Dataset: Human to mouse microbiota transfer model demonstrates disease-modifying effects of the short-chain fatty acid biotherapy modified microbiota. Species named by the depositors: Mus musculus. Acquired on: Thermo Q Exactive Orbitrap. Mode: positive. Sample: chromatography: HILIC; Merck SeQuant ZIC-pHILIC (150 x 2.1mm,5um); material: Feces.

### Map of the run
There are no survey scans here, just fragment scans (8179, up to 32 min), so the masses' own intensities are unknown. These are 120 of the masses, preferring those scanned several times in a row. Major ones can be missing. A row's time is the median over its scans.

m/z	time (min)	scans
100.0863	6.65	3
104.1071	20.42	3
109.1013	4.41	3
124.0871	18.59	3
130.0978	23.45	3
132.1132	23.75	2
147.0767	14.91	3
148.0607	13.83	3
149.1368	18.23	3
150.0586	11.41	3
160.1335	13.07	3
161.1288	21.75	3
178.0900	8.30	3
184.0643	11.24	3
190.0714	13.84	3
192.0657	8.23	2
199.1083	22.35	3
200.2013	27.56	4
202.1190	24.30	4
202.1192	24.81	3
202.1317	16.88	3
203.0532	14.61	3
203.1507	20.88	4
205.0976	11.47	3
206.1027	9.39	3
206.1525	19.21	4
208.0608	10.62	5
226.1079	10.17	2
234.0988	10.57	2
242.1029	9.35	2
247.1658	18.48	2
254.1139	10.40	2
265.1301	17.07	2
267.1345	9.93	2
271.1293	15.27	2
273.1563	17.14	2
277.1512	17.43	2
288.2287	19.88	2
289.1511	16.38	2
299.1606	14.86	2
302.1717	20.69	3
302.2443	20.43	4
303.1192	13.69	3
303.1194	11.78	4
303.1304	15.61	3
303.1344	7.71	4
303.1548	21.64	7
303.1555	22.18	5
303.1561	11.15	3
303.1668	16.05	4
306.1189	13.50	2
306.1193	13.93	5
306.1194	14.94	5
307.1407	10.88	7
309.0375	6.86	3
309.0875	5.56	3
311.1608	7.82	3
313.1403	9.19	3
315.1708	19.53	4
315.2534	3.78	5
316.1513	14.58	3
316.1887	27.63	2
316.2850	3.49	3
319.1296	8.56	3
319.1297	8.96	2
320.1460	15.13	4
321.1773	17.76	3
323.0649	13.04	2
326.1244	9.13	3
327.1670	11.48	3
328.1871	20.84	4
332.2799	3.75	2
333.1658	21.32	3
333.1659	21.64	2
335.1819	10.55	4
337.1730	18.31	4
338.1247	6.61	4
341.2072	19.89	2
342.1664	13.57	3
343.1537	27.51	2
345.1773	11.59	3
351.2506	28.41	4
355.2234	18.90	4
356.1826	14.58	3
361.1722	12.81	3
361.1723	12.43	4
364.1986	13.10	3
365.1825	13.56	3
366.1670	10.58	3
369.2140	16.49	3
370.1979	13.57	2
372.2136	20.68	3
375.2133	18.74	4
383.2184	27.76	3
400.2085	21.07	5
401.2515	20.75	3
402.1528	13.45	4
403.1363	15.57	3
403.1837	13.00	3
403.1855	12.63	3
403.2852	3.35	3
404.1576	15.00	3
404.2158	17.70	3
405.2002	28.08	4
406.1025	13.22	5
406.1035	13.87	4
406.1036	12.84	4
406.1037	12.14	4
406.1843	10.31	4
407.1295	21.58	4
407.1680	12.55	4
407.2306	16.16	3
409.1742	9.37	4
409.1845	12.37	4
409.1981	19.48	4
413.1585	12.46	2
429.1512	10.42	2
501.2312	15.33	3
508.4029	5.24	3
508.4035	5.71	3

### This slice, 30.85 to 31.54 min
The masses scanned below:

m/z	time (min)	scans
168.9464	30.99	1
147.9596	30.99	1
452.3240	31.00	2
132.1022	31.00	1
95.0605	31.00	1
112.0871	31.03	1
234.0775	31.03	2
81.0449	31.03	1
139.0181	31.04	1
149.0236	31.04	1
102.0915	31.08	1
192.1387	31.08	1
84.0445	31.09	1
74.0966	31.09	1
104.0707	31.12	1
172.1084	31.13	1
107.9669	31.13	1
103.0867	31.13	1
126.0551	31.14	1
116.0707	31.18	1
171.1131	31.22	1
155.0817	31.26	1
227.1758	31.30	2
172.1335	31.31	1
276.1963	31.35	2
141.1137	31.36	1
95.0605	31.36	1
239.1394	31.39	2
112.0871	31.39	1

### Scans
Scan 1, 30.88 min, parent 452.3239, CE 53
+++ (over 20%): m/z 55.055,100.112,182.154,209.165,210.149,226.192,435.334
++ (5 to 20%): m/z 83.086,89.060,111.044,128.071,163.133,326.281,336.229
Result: Small ions: 111.044 C6H7O2+, 100.112 C6H14N+, 89.060 C4H9O2+, 83.086 C6H11+, 55.055 C4H7+.

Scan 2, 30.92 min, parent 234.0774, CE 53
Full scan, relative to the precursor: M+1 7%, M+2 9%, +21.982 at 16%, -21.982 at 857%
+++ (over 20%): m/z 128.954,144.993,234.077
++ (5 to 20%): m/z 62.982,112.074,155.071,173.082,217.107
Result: Ion formula probably C7H17NNaO4S+. Much of the strong signal is not assigned to this ion.

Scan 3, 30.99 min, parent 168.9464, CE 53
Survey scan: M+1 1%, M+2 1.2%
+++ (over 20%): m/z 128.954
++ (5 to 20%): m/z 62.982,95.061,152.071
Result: Not annotated.

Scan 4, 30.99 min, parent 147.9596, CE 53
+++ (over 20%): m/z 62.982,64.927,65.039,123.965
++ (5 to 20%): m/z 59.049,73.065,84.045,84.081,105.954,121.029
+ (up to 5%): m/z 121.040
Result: Not annotated.

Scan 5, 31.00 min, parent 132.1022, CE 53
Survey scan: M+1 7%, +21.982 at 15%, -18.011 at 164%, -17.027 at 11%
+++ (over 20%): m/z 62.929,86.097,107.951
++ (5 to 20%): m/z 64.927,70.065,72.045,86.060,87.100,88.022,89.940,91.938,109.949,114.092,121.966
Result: Composition C6H14NO2+; not identified further.
Candidates for C6H13NO2 [M+H]+, with the chance of each:
  0.13 Isoleucine, CCC(C)C(N)C(=O)O
  0.07 2-(propylamino)propanoic acid, CCCNC(C)C(=O)O
  0.07 Leucine, CC(C)CC(N)C(=O)O
  0.73 something else

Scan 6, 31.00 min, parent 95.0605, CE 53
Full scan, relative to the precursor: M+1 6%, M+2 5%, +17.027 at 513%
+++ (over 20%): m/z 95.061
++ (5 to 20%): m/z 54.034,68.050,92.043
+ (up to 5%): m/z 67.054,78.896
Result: Composition C5H7N2+; not identified further.

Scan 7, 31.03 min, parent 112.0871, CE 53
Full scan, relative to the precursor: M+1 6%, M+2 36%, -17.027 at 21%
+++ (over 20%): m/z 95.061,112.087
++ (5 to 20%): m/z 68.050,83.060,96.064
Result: Ion C5H10N3+, likely [M+H]+ of C5H9N3; structure open.
Candidates for C5H9N3 [M+H]+, with the chance of each:
  0.40 Histamine, NCCc1c[nH]cn1
  0.60 something else

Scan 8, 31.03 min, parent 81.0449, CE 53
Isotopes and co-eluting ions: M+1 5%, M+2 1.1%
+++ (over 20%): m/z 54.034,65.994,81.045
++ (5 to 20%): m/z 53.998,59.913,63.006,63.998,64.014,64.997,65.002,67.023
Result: Ion C4H5N2+, likely [M+H]+ of C4H4N2; structure open.

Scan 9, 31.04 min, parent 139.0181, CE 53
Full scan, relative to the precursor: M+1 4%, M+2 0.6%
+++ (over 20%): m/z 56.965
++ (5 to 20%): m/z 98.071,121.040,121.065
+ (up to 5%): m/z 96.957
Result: Not annotated.

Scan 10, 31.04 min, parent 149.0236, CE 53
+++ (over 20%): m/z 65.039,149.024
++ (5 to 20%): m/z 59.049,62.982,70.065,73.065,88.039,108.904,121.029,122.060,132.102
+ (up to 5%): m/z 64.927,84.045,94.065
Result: Losses from the precursor: CO to 121.029. Small ions: 88.039 C3H6NO2+, 84.045 C4H6NO+, 70.065 C4H8N+. Commonly read as 84.045 (glutamate or glutamine fragment), 70.065 (proline immonium), though other structures fit. The spectrum may be mixed.

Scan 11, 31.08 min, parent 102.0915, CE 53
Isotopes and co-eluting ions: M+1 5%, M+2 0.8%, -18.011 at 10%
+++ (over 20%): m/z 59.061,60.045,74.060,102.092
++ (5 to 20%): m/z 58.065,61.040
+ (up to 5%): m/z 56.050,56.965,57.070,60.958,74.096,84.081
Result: Fragment formulas: 84.081 C5H10N+, 74.060 C3H8NO+, 60.045 C2H6NO+, 58.065 C3H8N+. Composition C5H12NO+; not identified further.

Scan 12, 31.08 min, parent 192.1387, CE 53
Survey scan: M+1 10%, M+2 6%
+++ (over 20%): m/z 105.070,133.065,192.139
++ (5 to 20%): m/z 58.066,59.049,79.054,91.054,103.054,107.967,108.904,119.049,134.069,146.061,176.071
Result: Composition C12H18NO+; not identified further.

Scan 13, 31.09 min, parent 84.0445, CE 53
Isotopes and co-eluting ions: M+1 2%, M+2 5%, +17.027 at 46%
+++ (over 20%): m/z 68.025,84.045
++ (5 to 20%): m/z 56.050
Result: Composition C4H6NO+; not identified further. Possibly formed in the source.

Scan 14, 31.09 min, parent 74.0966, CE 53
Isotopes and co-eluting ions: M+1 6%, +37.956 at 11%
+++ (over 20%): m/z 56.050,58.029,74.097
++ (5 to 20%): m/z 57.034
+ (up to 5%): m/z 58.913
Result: Ion formula probably C4H12N+.

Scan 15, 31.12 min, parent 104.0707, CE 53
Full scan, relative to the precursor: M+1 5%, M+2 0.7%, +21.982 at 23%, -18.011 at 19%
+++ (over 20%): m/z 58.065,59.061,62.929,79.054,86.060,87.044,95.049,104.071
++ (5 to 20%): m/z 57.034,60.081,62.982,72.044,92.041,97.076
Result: Peaks explained: 87.044 C4H7O2+, 86.060 C4H8NO+, 58.065 C3H8N+, 57.034 C3H5O+. Ion C4H10NO2+, likely [M+H]+ of C4H9NO2; structure open.

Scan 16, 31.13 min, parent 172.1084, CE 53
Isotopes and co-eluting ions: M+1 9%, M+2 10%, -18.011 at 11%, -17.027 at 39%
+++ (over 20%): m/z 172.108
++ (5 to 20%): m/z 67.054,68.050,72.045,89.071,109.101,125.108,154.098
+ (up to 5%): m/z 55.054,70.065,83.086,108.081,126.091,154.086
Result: Ion formula probably C7H14N3O2+.

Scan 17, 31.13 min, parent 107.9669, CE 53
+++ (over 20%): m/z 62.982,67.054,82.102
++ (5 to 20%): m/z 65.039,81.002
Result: No confident match or formula.

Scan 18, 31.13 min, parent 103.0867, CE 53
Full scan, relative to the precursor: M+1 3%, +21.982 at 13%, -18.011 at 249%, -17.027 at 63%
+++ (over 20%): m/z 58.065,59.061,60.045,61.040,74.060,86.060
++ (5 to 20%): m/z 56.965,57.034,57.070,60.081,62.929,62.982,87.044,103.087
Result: Ion C4H11N2O+, likely [M+H]+ of C4H10N2O; structure open.

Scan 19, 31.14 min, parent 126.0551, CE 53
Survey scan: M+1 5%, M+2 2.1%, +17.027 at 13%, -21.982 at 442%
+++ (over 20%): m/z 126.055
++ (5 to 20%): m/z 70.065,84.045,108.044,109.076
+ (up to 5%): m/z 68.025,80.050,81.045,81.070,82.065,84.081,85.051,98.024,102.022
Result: Composition C6H8NO2+; not identified further.

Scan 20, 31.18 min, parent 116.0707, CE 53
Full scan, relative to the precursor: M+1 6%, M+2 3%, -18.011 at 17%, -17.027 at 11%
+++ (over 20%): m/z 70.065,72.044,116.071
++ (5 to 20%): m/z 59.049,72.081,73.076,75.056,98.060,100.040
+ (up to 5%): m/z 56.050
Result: Assigned ions: 72.044 C3H6NO+, 70.065 C4H8N+. Likely Proline, O=C(O)C1CCCN1 (C5H9NO2, [M+H]+). Likely class: Carboxylic acids and derivatives.
Candidates for C5H9NO2 [M+H]+, with the chance of each:
  0.87 Proline, O=C(O)C1CCCN1
  0.13 something else

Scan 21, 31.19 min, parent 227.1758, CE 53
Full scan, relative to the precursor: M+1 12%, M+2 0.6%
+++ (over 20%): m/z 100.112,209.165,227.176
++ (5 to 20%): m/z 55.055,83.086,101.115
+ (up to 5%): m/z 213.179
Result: Composition C12H23N2O2+; not identified further.

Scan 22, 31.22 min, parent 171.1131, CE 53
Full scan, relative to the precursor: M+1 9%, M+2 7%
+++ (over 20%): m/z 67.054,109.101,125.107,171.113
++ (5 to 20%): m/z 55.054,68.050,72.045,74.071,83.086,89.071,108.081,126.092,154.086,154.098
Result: Assigned product ions: 125.107 C7H13N2+, 67.054 C5H7+. Composition C8H15N2O2+; not identified further.

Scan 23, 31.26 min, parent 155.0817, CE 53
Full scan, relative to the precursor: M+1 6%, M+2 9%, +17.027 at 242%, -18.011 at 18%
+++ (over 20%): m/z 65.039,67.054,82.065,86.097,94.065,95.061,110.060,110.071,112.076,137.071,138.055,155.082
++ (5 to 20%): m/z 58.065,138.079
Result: Composition C7H11N2O2+; not identified further.

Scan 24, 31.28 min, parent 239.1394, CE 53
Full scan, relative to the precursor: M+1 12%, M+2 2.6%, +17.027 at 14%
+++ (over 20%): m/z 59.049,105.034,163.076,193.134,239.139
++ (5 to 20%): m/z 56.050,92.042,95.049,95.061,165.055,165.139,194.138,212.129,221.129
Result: Composition C12H19N2O3+; not identified further.

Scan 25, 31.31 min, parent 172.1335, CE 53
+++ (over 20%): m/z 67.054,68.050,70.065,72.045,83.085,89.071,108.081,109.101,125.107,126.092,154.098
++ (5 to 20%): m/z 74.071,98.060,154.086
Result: Composition C9H18NO2+; not identified further.

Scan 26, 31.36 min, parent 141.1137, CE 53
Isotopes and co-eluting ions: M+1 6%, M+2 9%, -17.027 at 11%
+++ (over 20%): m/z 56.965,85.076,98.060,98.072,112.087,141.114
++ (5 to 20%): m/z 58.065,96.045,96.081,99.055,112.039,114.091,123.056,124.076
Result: Ion C6H13N4+, likely [M+H]+ of C6H12N4; structure open. This spectrum alone may not be enough to confirm it.
Candidates for C6H12N4 [M+H]+, with the chance of each:
  0.47 Methenamine, C1N2CN3CN1CN(C2)C3
  0.08 1,3,5,7-tetrazatricyclo[5.1.1.13,5]decane, C1N2CN1CN1CN(C1)C2
  0.04 1,2,3,4,5,6,7,8-octahydropyrazino[2,3-b]pyrazine, C1CNC2=C(N1)NCCN2
  0.03 1,3,5-triazatricyclo[3.3.1.03,7]nonan-7-amine, NC12CN3CN(CN1C3)C2
  0.38 something else

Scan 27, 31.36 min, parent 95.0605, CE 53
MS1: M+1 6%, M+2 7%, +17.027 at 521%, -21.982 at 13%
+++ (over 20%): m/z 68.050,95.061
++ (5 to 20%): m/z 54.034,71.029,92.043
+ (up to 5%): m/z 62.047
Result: Fragment formulas: 68.050 C4H6N+, 54.034 C3H4N+. Composition C5H7N2+; not identified further.

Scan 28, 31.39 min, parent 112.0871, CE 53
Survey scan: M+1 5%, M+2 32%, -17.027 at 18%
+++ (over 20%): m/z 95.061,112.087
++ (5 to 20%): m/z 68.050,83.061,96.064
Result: Composition C5H10N3+; not identified further.

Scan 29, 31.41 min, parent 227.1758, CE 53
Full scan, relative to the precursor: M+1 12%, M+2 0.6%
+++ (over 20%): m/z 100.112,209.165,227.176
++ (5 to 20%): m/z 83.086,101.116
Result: Composition C12H23N2O2+; not identified further.

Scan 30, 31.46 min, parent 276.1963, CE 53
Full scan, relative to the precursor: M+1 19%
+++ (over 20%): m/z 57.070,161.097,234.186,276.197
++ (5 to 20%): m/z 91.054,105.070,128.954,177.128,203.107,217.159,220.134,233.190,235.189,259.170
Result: Ion C17H26NO2+, likely [M+H]+ of C17H25NO2; structure open.

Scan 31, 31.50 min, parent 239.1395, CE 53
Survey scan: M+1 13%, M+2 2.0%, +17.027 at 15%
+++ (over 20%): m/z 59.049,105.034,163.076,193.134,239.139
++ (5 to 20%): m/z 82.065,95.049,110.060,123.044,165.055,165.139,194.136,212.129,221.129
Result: Composition C12H19N2O3+; not identified further.

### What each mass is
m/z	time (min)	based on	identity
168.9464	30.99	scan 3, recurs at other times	not assigned (perhaps background, or a peak's tail)
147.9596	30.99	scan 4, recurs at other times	not assigned (perhaps background, or a peak's tail)
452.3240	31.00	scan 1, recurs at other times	not assigned (perhaps background, or a peak's tail)
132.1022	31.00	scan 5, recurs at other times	C6H14NO2+ (perhaps background, or a peak's tail)
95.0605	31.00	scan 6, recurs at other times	C5H7N2+ (perhaps background, or a peak's tail)
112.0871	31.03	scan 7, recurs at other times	probably C5H9N3 [M+H]+ (perhaps background, or a peak's tail)
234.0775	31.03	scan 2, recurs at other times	tentatively C7H17NNaO4S+ (the spectrum may be mixed) (perhaps background, or a peak's tail)
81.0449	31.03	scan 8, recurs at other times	probably C4H4N2 [M+H]+ (perhaps background, or a peak's tail)
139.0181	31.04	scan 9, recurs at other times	not assigned (perhaps background, or a peak's tail)
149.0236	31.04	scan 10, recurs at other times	not assigned (perhaps background, or a peak's tail)
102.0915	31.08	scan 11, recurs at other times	C5H12NO+ (perhaps background, or a peak's tail)
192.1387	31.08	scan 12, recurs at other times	C12H18NO+ (perhaps background, or a peak's tail)
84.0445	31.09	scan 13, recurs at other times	probably C4H6NO+ (perhaps background, or a peak's tail)
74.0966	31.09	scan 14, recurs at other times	tentatively C4H12N+ (perhaps background, or a peak's tail)
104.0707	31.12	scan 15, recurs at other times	probably C4H9NO2 [M+H]+ (perhaps background, or a peak's tail)
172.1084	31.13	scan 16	tentatively C7H14N3O2+
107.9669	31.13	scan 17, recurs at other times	not assigned (perhaps background, or a peak's tail)
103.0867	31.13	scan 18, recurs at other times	probably C4H10N2O [M+H]+ (perhaps background, or a peak's tail)
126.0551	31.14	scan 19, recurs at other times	probably C6H8NO2+ (perhaps background, or a peak's tail)
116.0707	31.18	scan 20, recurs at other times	likely Proline, C5H9NO2 [M+H]+ (perhaps background, or a peak's tail)
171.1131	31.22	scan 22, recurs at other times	C8H15N2O2+ (perhaps background, or a peak's tail)
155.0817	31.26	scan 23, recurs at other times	C7H11N2O2+ (perhaps background, or a peak's tail)
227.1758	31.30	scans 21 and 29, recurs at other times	C12H23N2O2+ (perhaps background, or a peak's tail)
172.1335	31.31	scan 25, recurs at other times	C9H18NO2+ (perhaps background, or a peak's tail)
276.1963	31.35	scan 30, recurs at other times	probably C17H25NO2 [M+H]+ (perhaps background, or a peak's tail)
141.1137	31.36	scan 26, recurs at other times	probably C6H12N4 [M+H]+ (perhaps background, or a peak's tail)
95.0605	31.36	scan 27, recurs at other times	C5H7N2+ (perhaps background, or a peak's tail)
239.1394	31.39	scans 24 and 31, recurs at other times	C12H19N2O3+ (perhaps background, or a peak's tail)
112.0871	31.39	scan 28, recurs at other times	C5H10N3+ (perhaps background, or a peak's tail)